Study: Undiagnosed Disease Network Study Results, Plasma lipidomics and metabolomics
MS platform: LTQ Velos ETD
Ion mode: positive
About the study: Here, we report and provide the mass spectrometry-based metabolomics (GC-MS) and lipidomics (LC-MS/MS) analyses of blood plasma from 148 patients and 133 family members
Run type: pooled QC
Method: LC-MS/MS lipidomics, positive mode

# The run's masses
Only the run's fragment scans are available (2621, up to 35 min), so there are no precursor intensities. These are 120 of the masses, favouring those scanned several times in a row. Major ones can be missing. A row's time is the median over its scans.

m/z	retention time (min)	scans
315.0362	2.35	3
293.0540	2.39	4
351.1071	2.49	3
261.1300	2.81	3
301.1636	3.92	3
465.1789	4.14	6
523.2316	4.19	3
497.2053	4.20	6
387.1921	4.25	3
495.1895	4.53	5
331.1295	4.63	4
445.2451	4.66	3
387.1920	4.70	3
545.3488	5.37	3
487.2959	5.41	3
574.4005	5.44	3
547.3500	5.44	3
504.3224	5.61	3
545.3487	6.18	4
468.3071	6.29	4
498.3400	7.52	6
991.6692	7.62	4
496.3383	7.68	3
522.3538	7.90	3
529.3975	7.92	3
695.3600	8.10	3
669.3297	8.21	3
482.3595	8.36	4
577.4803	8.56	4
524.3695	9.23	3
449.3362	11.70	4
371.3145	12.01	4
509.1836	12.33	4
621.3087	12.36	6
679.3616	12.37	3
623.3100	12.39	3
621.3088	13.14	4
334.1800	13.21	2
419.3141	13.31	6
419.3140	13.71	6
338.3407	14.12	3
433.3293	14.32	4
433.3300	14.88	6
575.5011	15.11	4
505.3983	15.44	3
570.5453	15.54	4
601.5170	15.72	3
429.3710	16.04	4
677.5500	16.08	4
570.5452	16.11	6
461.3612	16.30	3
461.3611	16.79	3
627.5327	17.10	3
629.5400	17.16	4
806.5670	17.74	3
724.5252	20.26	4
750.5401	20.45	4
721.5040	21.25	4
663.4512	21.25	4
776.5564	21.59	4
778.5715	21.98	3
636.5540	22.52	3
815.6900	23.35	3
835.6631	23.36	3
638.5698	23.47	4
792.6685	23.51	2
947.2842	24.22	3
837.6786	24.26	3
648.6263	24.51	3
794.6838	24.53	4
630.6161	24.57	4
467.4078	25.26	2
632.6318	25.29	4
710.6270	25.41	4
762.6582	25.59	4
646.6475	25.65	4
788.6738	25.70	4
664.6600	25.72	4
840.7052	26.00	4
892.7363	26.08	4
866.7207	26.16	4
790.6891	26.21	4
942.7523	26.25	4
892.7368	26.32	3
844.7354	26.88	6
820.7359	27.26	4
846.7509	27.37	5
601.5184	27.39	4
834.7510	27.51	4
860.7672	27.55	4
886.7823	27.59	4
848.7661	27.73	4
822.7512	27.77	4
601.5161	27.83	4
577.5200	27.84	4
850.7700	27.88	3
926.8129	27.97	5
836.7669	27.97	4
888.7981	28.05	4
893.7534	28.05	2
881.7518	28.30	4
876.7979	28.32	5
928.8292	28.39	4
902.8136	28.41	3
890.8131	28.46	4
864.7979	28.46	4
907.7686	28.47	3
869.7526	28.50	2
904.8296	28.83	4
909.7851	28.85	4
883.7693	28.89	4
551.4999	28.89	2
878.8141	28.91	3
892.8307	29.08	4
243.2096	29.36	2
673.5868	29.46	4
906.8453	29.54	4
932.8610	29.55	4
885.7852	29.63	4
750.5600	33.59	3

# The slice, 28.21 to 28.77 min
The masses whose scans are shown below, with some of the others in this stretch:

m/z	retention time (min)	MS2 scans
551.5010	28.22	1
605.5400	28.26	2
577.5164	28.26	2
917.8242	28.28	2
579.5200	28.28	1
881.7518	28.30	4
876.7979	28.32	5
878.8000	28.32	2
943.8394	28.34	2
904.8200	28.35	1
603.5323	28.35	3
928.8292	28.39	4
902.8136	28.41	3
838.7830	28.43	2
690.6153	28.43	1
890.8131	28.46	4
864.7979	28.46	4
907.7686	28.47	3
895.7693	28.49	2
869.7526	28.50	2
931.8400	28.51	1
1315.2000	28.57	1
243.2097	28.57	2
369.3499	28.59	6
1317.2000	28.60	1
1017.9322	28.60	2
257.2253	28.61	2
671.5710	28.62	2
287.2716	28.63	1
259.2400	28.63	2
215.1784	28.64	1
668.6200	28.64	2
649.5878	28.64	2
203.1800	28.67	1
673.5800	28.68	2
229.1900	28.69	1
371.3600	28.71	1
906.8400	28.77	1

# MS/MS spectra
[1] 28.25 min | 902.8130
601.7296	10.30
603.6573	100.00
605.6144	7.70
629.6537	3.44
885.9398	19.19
Best ion formula, uncertain: C57H108NO6+. This scan alone may not settle the call.

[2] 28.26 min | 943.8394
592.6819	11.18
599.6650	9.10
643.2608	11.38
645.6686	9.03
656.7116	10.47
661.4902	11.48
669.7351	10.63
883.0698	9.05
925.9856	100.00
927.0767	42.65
Best ion formula, uncertain: C59H111N2O6+. Another ion of the same compound would help confirm this.

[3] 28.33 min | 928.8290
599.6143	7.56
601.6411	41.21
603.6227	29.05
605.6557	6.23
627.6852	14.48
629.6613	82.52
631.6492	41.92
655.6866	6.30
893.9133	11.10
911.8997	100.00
Best ion formula, uncertain: C59H110NO6+.

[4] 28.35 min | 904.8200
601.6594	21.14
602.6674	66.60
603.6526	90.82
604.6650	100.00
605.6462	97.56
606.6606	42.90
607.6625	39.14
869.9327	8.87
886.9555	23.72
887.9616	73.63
Best ion formula, uncertain: C57H108NO6+. The selected precursor is its M+2 isotope peak.

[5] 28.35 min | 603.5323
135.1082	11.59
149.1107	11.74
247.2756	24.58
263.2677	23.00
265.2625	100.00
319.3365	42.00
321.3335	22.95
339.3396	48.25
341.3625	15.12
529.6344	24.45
Best ion formula, uncertain: C39H71O4+.

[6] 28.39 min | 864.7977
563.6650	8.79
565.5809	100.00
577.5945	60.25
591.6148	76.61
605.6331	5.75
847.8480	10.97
Ion formula C54H106NO6+; adduct and structure open. This scan alone may not settle the call.

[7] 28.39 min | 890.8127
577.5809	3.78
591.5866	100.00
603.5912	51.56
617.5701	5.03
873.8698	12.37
Best ion formula, uncertain: C56H108NO6+. This scan alone may not settle the call.

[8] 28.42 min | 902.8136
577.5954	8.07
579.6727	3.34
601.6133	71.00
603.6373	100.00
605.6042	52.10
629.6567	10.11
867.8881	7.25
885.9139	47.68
Ion formula C57H108NO6+; adduct and structure open.

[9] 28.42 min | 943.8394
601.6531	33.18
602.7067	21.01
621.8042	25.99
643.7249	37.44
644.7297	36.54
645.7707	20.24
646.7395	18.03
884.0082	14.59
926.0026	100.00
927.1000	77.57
Best ion formula, uncertain: C59H111N2O6+. Another ion of the same compound would help confirm this.

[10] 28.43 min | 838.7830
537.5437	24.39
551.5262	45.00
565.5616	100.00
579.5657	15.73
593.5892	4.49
Ion formula C52H104NO6+; adduct and structure open.

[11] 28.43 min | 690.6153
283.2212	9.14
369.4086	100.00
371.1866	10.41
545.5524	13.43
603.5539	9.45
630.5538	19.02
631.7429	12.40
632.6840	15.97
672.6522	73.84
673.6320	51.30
Best ion formula, uncertain: C47H80NO2+. This scan alone may not settle the call.

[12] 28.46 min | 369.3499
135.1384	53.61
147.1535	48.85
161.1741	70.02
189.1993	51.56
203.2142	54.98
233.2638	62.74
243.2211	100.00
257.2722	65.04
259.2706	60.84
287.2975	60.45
Ion formula C27H45+; adduct and structure open. This scan alone may not settle the call. Much of the strong signal is not assigned to this ion.

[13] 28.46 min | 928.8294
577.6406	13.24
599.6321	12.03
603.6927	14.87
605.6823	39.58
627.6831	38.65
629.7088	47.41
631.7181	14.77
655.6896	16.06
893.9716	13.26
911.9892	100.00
Best ion formula, uncertain: C59H110NO6+.

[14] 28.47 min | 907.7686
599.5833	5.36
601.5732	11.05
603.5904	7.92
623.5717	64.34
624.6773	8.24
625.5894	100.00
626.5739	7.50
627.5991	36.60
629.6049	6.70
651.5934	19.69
Ion C57H104NaO6+, likely [M+Na]+ of C57H104O6; structure open. Class: Glycerolipids. This scan alone may not settle the call.
Peaks:
- 601.5732 = C37H77O5+

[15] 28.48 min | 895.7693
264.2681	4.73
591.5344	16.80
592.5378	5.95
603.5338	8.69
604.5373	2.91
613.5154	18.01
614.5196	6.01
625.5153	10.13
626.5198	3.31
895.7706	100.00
Ion C56H104NaO6+, likely [M+Na]+ of C56H104O6; structure open. Class: Glycerolipids.
Peaks:
- 591.5344 = C38H71O4+
- 603.5338 = C39H71O4+
- 625.5153 = C39H70NaO4+
- 895.7706 = C56H104NaO6+ precursor

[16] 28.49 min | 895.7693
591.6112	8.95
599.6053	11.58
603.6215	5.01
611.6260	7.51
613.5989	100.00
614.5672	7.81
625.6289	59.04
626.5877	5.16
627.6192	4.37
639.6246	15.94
Ion formula C56H104NaO6+; adduct and structure open. This scan alone may not settle the call.

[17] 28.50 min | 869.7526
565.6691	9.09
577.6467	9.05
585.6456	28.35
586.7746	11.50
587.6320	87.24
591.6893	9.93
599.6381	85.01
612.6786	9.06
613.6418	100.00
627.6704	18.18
Ion formula C54H102NaO6+; adduct and structure open. This scan alone may not settle the call.

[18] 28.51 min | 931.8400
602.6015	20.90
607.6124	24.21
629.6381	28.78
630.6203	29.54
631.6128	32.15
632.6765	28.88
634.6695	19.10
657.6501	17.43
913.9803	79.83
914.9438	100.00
Ion formula C58H111N2O6+; adduct and structure open. Another ion of the same compound would help confirm this.

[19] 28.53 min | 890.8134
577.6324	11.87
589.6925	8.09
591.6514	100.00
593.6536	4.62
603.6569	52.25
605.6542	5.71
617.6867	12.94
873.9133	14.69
Elutes with scan 15, and together they fit one molecule, C56H104O6, as [M+Na]+ there and [M+NH4]+ here. The ion is then C56H108NO6+.

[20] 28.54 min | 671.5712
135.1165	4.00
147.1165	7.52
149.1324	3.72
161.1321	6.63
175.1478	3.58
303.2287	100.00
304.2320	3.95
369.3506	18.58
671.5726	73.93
A weak lead: CE 18:2, C45H76O2, [M+Na]+.
Peaks:
- 147.1165 = C11H15+
- 161.1321 = C12H17+
- 303.2287 = C18H32NaO2+
- 369.3506 = C27H45+
- 671.5726 = C45H76NaO2+ precursor

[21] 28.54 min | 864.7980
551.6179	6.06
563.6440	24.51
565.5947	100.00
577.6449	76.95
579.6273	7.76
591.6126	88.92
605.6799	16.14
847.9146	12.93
Best ion formula, uncertain: C54H106NO6+.

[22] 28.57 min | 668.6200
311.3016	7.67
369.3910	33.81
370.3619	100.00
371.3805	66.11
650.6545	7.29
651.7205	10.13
Best ion formula, uncertain: C41H82NO5+. This scan alone may not settle the call.

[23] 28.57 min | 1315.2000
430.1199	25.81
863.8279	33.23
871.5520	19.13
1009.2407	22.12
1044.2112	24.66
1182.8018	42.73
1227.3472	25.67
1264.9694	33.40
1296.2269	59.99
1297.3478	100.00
Ion formula C90H156NO4+; adduct and structure open. Another ion of the same compound would help confirm this.

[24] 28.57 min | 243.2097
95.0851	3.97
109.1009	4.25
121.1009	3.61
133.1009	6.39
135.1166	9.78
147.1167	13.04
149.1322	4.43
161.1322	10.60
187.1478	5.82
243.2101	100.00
Ion formula C18H27+; adduct and structure open.
Peaks:
- 95.0851 = C7H11+
- 109.1009 = C8H13+
- 121.1009 = C9H13+
- 133.1009 = C10H13+
- 135.1166 = C10H15+
- 147.1167 = C11H15+
- 149.1322 = C11H17+
- 161.1322 = C12H17+
- 187.1478 = C14H19+
- 243.2101 = C18H27+ precursor

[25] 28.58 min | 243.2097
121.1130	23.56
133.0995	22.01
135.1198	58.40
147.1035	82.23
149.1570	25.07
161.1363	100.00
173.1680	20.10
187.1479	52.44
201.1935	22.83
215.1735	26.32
Ion formula C18H27+; adduct and structure open. This scan alone may not settle the call. Much of the strong signal is not assigned to this ion.

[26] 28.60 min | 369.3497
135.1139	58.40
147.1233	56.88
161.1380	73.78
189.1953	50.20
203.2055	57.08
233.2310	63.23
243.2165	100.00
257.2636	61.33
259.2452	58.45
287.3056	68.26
Ion formula C27H45+; adduct and structure open. This scan alone may not settle the call. Much of the strong signal is not assigned to this ion.

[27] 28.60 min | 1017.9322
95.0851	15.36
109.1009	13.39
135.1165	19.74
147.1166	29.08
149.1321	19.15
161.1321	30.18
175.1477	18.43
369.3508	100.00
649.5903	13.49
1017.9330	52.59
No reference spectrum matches. No confident formula. Small ions: 161.1321 C12H17+, 149.1321 C11H17+, 147.1166 C11H15+, 135.1165 C10H15+, 109.1009 C8H13+, 95.0851 C7H11+.

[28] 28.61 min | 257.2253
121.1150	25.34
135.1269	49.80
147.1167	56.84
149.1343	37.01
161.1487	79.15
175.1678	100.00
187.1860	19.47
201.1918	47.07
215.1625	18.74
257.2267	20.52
Ion formula C19H29+; adduct and structure open. This scan alone may not settle the call. Much of the strong signal is not assigned to this ion.

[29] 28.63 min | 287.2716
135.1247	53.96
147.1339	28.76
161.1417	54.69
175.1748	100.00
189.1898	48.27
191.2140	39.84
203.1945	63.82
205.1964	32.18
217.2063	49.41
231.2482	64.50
Ion formula C21H35+; adduct and structure open. This scan alone may not settle the call. Much of the strong signal is not assigned to this ion.

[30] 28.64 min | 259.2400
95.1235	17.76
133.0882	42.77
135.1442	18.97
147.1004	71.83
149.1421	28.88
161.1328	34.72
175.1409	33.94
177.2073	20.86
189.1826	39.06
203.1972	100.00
Ion formula C19H31+; adduct and structure open. This scan alone may not settle the call. Much of the strong signal is not assigned to this ion.

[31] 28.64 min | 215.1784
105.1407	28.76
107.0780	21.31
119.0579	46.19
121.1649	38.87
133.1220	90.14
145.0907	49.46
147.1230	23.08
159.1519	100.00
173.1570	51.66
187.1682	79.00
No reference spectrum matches. No confident formula.

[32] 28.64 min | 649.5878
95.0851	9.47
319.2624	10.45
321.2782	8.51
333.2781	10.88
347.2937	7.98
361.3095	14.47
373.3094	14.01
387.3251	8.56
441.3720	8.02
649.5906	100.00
Appears at about the same time as scan 20, and the two masses fit one molecule, C45H76O2, as [M+Na]+ there and [M+H]+ here. A weak lead: CE 18:2, C45H76O2, [M+H]+.
Peaks:
- 95.0851 = C7H11+
- 319.2624 = C21H35O2+
- 321.2782 = C21H37O2+
- 333.2781 = C22H37O2+
- 347.2937 = C23H39O2+
- 361.3095 = C24H41O2+
- 373.3094 = C25H41O2+
- 387.3251 = C26H43O2+
- 441.3720 = C30H49O2+
- 649.5906 = C45H77O2+ precursor

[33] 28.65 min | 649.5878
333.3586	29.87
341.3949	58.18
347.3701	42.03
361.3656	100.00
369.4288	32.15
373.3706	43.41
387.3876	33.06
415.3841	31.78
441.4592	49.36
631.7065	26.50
Appears at about the same time as scan 20, and the two masses fit one molecule, C45H76O2, as [M+Na]+ there and [M+H]+ here. So this ion is probably C45H77O2+.

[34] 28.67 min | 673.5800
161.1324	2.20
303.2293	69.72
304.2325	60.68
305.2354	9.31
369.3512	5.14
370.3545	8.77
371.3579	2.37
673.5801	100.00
A weak lead: CE 18:2, C45H76O2, [M+Na]+. The selected precursor is its M+2 isotope peak.

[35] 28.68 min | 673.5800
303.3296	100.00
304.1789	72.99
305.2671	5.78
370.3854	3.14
Best ion formula, uncertain: C45H76NaO2+. The selected precursor is its M+2 isotope peak.

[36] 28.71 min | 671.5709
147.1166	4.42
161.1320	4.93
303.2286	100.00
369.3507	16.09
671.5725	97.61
A weak lead: CE 18:2, C45H76O2, [M+Na]+.
Peaks:
- 147.1166 = C11H15+
- 161.1320 = C12H17+
- 303.2286 = C18H32NaO2+
- 369.3507 = C27H45+
- 671.5725 = C45H76NaO2+ precursor

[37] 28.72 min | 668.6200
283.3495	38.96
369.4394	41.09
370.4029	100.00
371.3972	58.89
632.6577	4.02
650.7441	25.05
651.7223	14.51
Best ion formula, uncertain: C41H82NO5+. This scan alone may not settle the call.

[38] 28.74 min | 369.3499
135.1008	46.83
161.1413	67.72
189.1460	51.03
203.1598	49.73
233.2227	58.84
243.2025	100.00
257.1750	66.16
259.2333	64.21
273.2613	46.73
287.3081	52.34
Ion formula C27H45+; adduct and structure open. This scan alone may not settle the call. Much of the strong signal is not assigned to this ion.

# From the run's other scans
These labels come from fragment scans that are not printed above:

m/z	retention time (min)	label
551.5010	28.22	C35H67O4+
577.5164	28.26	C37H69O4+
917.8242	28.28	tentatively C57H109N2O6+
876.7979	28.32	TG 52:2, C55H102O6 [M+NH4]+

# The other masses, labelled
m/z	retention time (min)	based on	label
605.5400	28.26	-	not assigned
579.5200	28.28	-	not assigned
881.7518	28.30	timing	probably [M+Na]+ of the molecule that gives 876.7979 (TG 52:2)
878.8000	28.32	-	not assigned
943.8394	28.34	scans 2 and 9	tentatively C59H111N2O6+
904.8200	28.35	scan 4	perhaps an isotope peak of C57H108NO6+
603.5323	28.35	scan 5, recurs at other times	tentatively C39H71O4+ (perhaps background, or a peak's tail)
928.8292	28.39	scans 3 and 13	tentatively C59H110NO6+
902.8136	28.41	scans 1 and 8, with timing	probably [M+NH4]+ of the molecule that gives 907.7686 (C57H104O6)
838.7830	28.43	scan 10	probably C52H104NO6+
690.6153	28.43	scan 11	tentatively C47H80NO2+
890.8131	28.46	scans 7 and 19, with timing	probably [M+NH4]+ of the molecule that gives 895.7693 (C56H104O6)
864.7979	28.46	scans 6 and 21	probably C54H106NO6+
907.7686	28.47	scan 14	probably C57H104O6 [M+Na]+
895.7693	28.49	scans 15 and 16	probably C56H104O6 [M+Na]+
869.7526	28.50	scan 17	probably C54H102NaO6+
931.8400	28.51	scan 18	probably C58H111N2O6+
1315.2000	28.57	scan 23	probably C90H156NO4+
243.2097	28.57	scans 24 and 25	C18H27+
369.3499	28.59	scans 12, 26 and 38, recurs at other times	probably C27H45+ (the spectrum may be mixed) (perhaps background, or a peak's tail)
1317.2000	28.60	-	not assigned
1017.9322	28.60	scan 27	not assigned
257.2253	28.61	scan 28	probably C19H29+ (the spectrum may be mixed)
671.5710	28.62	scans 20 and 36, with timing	probably [M+Na]+ of the molecule that gives 649.5878 (tentatively CE 18:2)
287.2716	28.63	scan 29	probably C21H35+ (the spectrum may be mixed)
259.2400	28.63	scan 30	probably C19H31+ (the spectrum may be mixed)
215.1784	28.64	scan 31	not assigned
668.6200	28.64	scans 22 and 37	tentatively C41H82NO5+
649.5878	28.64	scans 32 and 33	tentatively CE 18:2, C45H76O2 [M+H]+
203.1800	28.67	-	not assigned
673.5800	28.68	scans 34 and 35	perhaps an isotope peak of C45H76NaO2+
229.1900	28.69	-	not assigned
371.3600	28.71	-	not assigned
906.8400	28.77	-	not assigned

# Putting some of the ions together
- At 28.32 min, 2 masses probably come from one molecule, TG 52:2 (C55H102O6): 876.7979 [M+NH4]+ and 881.7518 [M+Na]+.
- At 28.47 min, 2 masses probably come from one molecule, C57H104O6: 907.7686 [M+Na]+ and 902.8136 [M+NH4]+.
- At 28.49 min, 2 masses probably come from one molecule, C56H104O6: 895.7693 [M+Na]+ and 890.8131 [M+NH4]+.
- At 28.64 min, 2 masses probably come from one molecule, tentatively CE 18:2 (C45H76O2): 649.5878 [M+H]+ and 671.5710 [M+Na]+.